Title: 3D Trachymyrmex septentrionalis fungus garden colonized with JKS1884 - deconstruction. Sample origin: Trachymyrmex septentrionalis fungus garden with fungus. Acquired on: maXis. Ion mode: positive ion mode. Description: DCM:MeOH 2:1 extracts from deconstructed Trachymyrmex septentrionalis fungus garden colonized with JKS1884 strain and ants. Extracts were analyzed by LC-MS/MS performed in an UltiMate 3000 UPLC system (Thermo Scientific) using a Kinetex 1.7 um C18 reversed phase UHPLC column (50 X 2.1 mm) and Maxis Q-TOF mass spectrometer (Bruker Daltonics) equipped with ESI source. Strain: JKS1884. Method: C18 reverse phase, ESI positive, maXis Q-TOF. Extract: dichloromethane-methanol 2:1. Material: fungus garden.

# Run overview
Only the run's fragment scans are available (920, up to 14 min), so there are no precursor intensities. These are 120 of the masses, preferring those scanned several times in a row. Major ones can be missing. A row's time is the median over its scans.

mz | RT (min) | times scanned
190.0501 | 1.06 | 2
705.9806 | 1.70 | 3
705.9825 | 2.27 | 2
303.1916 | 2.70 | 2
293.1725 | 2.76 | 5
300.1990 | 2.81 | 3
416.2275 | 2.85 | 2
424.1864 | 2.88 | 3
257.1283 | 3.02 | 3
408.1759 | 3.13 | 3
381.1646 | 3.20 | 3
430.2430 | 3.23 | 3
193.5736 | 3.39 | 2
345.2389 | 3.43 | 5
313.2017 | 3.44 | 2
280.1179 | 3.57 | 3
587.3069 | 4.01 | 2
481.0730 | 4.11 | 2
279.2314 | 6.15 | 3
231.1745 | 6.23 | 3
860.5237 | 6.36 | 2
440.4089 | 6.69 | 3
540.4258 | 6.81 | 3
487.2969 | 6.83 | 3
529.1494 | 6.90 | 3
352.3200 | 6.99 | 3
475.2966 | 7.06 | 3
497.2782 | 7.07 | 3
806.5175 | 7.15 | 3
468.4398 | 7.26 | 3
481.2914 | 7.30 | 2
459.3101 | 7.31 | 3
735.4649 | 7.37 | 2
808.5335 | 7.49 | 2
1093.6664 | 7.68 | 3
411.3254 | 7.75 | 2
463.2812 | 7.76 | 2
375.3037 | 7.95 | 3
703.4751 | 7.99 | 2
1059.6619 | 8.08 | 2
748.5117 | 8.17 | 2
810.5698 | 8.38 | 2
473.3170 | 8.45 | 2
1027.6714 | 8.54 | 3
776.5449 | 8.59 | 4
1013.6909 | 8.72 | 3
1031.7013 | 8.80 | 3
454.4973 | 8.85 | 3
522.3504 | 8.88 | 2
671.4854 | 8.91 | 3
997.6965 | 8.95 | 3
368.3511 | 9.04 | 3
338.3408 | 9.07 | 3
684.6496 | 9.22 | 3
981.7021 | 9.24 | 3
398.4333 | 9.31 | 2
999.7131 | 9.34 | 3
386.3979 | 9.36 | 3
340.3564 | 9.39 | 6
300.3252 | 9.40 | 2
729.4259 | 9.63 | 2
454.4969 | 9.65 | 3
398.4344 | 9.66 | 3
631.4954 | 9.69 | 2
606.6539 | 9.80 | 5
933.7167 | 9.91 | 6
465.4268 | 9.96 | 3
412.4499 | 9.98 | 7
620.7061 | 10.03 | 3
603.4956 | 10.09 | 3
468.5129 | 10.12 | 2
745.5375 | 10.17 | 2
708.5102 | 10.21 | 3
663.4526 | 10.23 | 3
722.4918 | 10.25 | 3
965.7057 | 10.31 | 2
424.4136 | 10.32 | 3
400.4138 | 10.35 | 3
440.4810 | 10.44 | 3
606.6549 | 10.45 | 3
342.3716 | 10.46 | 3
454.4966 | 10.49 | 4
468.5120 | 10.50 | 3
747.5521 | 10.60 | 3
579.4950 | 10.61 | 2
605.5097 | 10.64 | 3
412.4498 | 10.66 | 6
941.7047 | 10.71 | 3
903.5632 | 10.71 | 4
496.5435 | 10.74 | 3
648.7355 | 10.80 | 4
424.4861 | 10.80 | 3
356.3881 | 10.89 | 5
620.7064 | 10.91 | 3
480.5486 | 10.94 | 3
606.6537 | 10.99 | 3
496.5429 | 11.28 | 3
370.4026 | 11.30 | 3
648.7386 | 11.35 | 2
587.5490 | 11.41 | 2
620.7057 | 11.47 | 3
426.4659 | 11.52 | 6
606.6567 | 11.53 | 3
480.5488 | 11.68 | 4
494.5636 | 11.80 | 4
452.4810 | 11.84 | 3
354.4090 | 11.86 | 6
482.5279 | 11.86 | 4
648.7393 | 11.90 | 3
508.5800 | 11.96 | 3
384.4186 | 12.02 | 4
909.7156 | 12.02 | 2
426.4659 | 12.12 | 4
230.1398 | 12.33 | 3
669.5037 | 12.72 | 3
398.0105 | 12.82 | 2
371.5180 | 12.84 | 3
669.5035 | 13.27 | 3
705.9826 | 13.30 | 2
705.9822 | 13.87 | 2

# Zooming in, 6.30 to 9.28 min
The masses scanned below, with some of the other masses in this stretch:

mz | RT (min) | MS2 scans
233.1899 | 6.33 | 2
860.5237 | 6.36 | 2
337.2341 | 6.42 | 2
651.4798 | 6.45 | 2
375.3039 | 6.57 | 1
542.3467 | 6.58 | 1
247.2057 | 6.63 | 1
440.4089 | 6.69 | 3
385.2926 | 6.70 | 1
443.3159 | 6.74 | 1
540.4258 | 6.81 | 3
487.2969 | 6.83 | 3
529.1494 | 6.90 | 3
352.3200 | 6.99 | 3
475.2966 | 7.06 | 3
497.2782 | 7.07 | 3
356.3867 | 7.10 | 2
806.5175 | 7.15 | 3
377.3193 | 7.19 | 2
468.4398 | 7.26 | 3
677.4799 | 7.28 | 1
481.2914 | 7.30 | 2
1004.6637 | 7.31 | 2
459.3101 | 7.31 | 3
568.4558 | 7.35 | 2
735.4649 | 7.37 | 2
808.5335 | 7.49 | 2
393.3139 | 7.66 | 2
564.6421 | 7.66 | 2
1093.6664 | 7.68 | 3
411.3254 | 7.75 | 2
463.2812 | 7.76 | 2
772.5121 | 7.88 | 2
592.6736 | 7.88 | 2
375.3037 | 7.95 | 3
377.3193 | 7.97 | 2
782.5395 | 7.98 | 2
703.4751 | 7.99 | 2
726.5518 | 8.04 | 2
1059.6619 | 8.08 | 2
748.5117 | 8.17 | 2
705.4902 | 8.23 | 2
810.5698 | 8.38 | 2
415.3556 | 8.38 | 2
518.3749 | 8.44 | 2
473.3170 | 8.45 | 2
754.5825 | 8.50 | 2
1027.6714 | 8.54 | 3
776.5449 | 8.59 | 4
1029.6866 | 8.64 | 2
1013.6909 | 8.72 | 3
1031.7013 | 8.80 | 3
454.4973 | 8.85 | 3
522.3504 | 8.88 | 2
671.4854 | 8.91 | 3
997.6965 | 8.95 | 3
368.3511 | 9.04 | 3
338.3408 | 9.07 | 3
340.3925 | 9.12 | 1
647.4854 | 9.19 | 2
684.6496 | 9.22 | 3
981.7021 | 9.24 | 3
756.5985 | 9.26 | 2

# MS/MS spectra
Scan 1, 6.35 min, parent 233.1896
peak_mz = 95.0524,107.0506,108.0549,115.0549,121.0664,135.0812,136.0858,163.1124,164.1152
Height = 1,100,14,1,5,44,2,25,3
Best ion formula, uncertain: C16H25O+. This scan alone may not settle the call.

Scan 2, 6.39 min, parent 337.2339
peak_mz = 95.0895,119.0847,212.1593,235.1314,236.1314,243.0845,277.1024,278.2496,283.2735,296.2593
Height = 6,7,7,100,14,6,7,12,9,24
[M+Na]+ of C18H34O4; best candidate, uncertain: Dibutyl sebacate, CCCCOC(=O)CCCCCCCCC(=O)OCCCC. Estimated probability 0.57.
Peaks:
- 235.1314 C12H20NaO3+
Structure candidates for C18H34O4 [M+Na]+, most likely first:
- Dibutyl sebacate, CCCCOC(=O)CCCCCCCCC(=O)OCCCC, p=0.57
- something else, p=0.43

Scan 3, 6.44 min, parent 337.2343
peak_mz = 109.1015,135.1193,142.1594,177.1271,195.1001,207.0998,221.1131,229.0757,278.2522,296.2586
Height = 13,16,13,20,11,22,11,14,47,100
Best ion formula, uncertain: C18H34NaO4+. This scan alone may not settle the call. Some main peaks are unassigned, so the spectrum may be mixed.

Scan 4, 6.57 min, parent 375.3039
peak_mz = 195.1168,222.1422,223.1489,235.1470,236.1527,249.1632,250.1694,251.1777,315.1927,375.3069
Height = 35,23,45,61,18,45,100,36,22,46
Best ion formula, uncertain: C28H39+. This ion alone may not settle the call.

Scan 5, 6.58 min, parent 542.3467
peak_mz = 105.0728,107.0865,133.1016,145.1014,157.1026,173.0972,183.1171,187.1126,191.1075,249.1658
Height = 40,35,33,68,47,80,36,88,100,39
Best ion formula, uncertain: C32H48NO6+. This scan alone may not settle the call. Estimated probability 0.80.
Peaks:
- 191.1075 C12H15O2+
- 187.1126 C13H15O+
- 183.1171 C14H15+
- 173.0972 C12H13O+
- 145.1014 C11H13+
- 133.1016 C10H13+
- 107.0865 C8H11+

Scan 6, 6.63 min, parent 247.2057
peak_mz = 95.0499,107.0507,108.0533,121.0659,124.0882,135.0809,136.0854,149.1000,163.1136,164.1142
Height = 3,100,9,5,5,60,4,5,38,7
Small ions: 135.0809 C9H11O+, 121.0659 C8H9O+. Formula: undetermined. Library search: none.

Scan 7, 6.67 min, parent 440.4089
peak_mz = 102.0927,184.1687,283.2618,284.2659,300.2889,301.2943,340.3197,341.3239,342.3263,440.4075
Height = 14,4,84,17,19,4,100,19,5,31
Ion formula C27H54NO3+; adduct and structure open. This scan alone may not settle the call.

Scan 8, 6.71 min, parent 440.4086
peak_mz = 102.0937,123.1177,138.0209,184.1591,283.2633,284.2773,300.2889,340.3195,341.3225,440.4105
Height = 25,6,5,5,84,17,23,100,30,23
Ion formula C27H54NO3+; adduct and structure open. This scan alone may not settle the call.

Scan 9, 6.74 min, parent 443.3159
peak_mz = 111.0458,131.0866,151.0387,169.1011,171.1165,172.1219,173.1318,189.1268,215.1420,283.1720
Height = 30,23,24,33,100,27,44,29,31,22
Best ion formula, uncertain: C28H43O4+.

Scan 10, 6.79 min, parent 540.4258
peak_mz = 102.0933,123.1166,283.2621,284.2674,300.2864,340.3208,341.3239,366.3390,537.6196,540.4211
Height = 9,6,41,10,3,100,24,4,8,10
Ion C31H58NO6+, likely [M+H]+ of C31H57NO6; structure open. Estimated probability 0.81. Class: Fatty Acyls.
Peaks:
- 540.4211 precursor
- 340.3208 C21H42NO2+
- 283.2621 C18H35O2+
- 123.1166 C9H15+
Structure candidates for C31H57NO6 [M+H]+, most likely first:
- CCCCCCCCCCCCCCCC(=O)OCCN1C(C)(C)CC(OC(=O)CCC(=O)O)CC1(C)C (in silico), p=0.23
- something else, p=0.77

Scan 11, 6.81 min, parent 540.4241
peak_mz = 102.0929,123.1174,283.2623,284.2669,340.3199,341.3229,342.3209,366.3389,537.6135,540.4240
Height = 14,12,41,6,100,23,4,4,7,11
Ion C31H58NO6+, likely [M+H]+ of C31H57NO6; structure open. Estimated probability 0.81. Class: Fatty Acyls.
Peaks:
- 540.4240 precursor
- 366.3389 C23H44NO2+
- 340.3199 C21H42NO2+
- 283.2623 C18H35O2+
- 123.1174 C9H15+
Structure candidates for C31H57NO6 [M+H]+, most likely first:
- CCCCCCCCCCCCCCCC(=O)OCCN1C(C)(C)CC(OC(=O)CCC(=O)O)CC1(C)C (in silico), p=0.23
- something else, p=0.77

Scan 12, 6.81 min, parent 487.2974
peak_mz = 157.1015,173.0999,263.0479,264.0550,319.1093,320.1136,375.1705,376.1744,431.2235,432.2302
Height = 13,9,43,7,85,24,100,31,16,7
[M+H]+ of C29H43O4P; best candidate, uncertain: CC(C)(C)c1cc2c(c(C(C)(C)C)c1)OP(=O)(O)Oc1c(cc(C(C)(C)C)cc1C(C)(C)C)C2. Estimated probability 0.54.
Peaks:
- 375.1705 C21H28O4P+
- 319.1093 C17H20O4P+
- 263.0479 C13H12O4P+
- 157.1015 C12H13+
Structure candidates for C29H43O4P [M+H]+, most likely first:
- CC(C)(C)c1cc2c(c(C(C)(C)C)c1)OP(=O)(O)Oc1c(cc(C(C)(C)C)cc1C(C)(C)C)C2, p=0.54
- something else, p=0.46

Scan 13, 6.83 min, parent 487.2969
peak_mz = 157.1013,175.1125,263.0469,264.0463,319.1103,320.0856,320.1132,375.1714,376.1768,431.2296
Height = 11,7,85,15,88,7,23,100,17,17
[M+H]+ of C29H43O4P; best candidate, uncertain: CC(C)(C)c1cc2c(c(C(C)(C)C)c1)OP(=O)(O)Oc1c(cc(C(C)(C)C)cc1C(C)(C)C)C2. Estimated probability 0.54.
Peaks:
- 375.1714 C21H28O4P+
- 319.1103 C17H20O4P+
- 263.0469 C13H12O4P+
- 175.1125 C12H15O+
- 157.1013 C12H13+
Structure candidates for C29H43O4P [M+H]+, most likely first:
- CC(C)(C)c1cc2c(c(C(C)(C)C)c1)OP(=O)(O)Oc1c(cc(C(C)(C)C)cc1C(C)(C)C)C2, p=0.54
- something else, p=0.46

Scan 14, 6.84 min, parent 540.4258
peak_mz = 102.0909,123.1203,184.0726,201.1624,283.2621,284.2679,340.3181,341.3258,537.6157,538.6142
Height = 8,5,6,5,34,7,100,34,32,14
Best ion formula, uncertain: C31H58NO6+. This scan alone may not settle the call.

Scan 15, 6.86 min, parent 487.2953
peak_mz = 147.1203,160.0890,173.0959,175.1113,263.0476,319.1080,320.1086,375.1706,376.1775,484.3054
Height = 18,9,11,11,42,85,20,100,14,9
Ion C29H44O4P+, likely [M+H]+ of C29H43O4P; structure open. Estimated probability 0.82.
Peaks:
- 375.1706 C21H28O4P+
- 263.0476 C13H12O4P+
- 175.1113 C12H15O+
- 173.0959 C12H13O+
Structure candidates for C29H43O4P [M+H]+, most likely first:
- CC(C)(C)c1cc2c(c(C(C)(C)C)c1)OP(=O)(O)Oc1c(cc(C(C)(C)C)cc1C(C)(C)C)C2, p=0.20
- something else, p=0.80

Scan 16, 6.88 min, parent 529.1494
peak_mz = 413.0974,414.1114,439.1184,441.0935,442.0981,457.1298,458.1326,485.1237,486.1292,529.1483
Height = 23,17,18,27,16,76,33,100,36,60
Ion C30H25O9+, likely [M+H]+ of C30H24O9; structure open. This scan alone may not settle the call. Estimated probability 0.83.
Peaks:
- 529.1483 precursor
- 485.1237 C28H21O8+
- 457.1298 C27H21O7+
- 439.1184 C27H19O6+
- 414.1114 C25H18O6+•
Structure candidates, most likely first:
- Chrysoaphin-sl-1, CC1OC(C)C2OC3=CC(=O)c4c(O)c5c6c7c8c9c(c(O)c1c2c9c3c47)C(=O)CC8(O)OC6C(C)OC5C as [M+H]+, p=0.21
- xanthoaphin, CC1OC(C)C2OC3(O)CC(=O)c4c(O)c5c6c7c8c9c(c(O)c1c2c9c3c47)C(=O)CC8(O)OC6C(C)OC5C as [M+H-H2O]+, p=0.10
- something else, p=0.69

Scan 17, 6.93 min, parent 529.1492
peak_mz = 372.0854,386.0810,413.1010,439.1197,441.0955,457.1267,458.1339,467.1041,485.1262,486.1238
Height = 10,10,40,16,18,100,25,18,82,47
Ion C30H25O9+, likely [M+H]+ of C30H24O9; structure open. This scan alone may not settle the call. Estimated probability 0.71.
Peaks:
- 485.1262 C28H21O8+
- 457.1267 C27H21O7+
- 441.0955 C26H17O7+
- 439.1197 C27H19O6+
- 413.1010 C25H17O6+
Structure candidates, most likely first:
- Chrysoaphin-sl-1, CC1OC(C)C2OC3=CC(=O)c4c(O)c5c6c7c8c9c(c(O)c1c2c9c3c47)C(=O)CC8(O)OC6C(C)OC5C as [M+H]+, p=0.16
- xanthoaphin, CC1OC(C)C2OC3(O)CC(=O)c4c(O)c5c6c7c8c9c(c(O)c1c2c9c3c47)C(=O)CC8(O)OC6C(C)OC5C as [M+H-H2O]+, p=0.08
- something else, p=0.76

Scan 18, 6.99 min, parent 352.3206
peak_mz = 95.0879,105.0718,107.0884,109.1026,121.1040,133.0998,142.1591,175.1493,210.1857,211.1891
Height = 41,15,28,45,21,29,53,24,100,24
Best ion formula, uncertain: C22H42NO2+. This scan alone may not settle the call.

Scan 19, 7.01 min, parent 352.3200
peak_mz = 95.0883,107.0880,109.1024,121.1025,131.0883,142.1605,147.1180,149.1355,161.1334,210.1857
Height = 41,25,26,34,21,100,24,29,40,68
Best ion formula, uncertain: C22H42NO2+. This scan alone may not settle the call. Some main peaks are unassigned, so the spectrum may be mixed.

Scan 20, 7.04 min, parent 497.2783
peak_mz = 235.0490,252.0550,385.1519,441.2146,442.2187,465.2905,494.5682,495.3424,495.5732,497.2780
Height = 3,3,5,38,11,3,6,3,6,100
Ion formula C28H43NaO4P+; adduct and structure open. This ion alone may not settle the call.

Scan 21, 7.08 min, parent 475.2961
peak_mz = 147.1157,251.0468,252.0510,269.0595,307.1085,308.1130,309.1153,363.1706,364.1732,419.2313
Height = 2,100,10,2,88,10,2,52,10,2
Ion C28H44O4P+, likely [M+H]+ of C28H43O4P; structure open. Estimated probability 0.90. Class: Organic phosphoric acids and derivatives.
Peaks:
- 363.1706 C20H28O4P+
- 307.1085 C16H20O4P+
- 251.0468 C12H12O4P+

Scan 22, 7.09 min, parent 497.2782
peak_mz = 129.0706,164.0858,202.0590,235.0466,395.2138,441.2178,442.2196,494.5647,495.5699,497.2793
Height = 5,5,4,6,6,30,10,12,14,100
Appears at about the same time as scan 21, and the two masses fit one molecule, C28H43O4P, as [M+H]+ there and [M+Na]+ here. The ion is then C28H43NaO4P+.

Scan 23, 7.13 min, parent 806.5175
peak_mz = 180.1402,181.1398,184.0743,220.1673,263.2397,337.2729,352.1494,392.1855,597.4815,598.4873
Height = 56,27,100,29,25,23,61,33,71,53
Formula: undetermined. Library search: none.

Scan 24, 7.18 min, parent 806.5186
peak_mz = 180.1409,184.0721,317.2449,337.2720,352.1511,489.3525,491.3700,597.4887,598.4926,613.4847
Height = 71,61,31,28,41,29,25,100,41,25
Formula: undetermined. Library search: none.

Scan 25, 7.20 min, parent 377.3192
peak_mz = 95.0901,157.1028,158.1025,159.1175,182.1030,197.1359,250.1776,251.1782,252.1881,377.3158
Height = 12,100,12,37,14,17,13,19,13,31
Ion C28H41+, likely [M+H-2H2O]+ of C28H44O2; structure open. Some main peaks are unassigned, so the spectrum may be mixed.

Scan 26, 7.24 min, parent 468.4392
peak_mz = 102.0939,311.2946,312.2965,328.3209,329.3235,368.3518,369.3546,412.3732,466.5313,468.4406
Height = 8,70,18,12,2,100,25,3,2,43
Ranked ion formulas (unconfirmed): C29H58NO3+, score 0.84. The first would be C29H57NO3 as [M+H]+. Assuming C29H58NO3+: fragment formulas: 368.3518 C23H46NO2+, 328.3209 C20H42NO2+, 311.2946 C20H39O2+. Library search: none.

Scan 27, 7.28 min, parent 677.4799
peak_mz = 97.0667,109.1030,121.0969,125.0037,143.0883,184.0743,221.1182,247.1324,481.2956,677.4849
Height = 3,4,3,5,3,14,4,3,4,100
Small ions: 121.0969 C4H13N2O2+. Formula: undetermined. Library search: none.

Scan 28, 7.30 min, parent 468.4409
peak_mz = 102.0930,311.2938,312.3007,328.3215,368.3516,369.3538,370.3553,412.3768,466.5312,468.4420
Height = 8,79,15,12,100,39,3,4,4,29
[M+H]+ of C29H57NO3; a weak lead is CCCCCCCCCCCCCCCCCC(=O)OCCN1C(C)(C)CC(O)CC1(C)C or something close to it. Estimated probability 0.62. Class: Fatty Acyls.
Peaks:
- 468.4420 precursor
- 368.3516 C23H46NO2+
- 328.3215 C20H42NO2+
- 311.2938 C20H39O2+

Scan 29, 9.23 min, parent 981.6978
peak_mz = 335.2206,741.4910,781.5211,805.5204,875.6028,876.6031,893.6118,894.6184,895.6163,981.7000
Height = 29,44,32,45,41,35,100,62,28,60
Formula: undetermined. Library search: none.

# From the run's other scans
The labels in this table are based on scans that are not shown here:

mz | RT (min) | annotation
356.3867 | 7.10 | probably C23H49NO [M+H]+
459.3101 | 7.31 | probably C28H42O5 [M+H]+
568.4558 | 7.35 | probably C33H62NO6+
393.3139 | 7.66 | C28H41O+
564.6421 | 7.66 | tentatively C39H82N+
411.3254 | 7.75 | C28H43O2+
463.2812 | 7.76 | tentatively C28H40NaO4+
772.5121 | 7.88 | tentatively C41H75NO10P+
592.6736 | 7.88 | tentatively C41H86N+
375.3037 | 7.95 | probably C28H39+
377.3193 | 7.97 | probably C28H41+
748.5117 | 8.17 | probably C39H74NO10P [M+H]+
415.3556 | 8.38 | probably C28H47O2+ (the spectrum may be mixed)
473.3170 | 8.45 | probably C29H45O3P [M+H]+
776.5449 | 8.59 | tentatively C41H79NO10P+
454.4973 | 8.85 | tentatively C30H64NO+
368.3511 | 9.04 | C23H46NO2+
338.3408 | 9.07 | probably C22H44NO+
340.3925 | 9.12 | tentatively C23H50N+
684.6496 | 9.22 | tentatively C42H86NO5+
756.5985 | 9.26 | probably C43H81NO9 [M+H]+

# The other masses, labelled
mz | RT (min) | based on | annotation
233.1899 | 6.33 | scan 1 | tentatively C16H25O+
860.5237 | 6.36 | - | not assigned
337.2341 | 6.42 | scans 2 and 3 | tentatively Dibutyl sebacate, C18H34O4 [M+Na]+, usually a lab contaminant
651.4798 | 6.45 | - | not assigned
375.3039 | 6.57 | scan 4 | tentatively C28H39+
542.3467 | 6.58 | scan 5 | tentatively C32H48NO6+
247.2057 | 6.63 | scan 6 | not assigned
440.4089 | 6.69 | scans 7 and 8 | probably C27H54NO3+
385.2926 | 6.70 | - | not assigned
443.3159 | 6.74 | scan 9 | tentatively C28H43O4+
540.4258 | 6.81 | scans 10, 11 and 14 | probably C31H57NO6 [M+H]+
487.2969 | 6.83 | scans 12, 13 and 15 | tentatively CC(C)(C)c1cc2c(c(C(C)(C)C)c1)OP(=O)(O)Oc1c(cc(C(C)(C)C)cc1C(C)(C)C)C2, C29H43O4P [M+H]+, usually a lab contaminant
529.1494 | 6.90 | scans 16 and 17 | probably C30H24O9 [M+H]+
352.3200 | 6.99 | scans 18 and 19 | tentatively C22H42NO2+
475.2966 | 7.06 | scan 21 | probably C28H43O4P [M+H]+
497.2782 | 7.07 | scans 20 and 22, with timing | probably [M+Na]+ of the molecule that gives 475.2966 (C28H43O4P)
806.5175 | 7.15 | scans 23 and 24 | not assigned
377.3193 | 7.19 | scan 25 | probably C28H44O2 [M+H-2H2O]+ (the spectrum may be mixed)
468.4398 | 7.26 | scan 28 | tentatively CCCCCCCCCCCCCCCCCC(=O)OCCN1C(C)(C)CC(O)CC1(C)C or an isomer, C29H57NO3 [M+H]+, usually a lab contaminant
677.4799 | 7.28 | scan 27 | not assigned
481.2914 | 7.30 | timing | probably [M+Na]+ of the molecule that gives 459.3101 (C28H42O5)
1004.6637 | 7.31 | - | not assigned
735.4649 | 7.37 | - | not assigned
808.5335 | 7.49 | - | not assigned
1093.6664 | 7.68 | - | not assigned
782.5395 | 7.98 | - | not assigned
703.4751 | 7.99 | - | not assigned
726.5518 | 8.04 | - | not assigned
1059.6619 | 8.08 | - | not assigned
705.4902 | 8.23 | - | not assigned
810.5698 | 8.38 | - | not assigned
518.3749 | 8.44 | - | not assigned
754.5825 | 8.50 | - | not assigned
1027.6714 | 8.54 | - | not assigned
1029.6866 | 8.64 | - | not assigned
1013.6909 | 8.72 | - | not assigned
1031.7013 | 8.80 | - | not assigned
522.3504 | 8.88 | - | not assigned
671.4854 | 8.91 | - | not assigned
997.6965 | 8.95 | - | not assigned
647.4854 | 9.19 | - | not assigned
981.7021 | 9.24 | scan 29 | not assigned

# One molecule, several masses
- At 7.06 min, 2 masses probably come from one molecule, C28H43O4P: 475.2966 [M+H]+ and 497.2782 [M+Na]+.
- At 7.31 min, 2 masses probably come from one molecule, C28H42O5: 459.3101 [M+H]+ and 481.2914 [M+Na]+.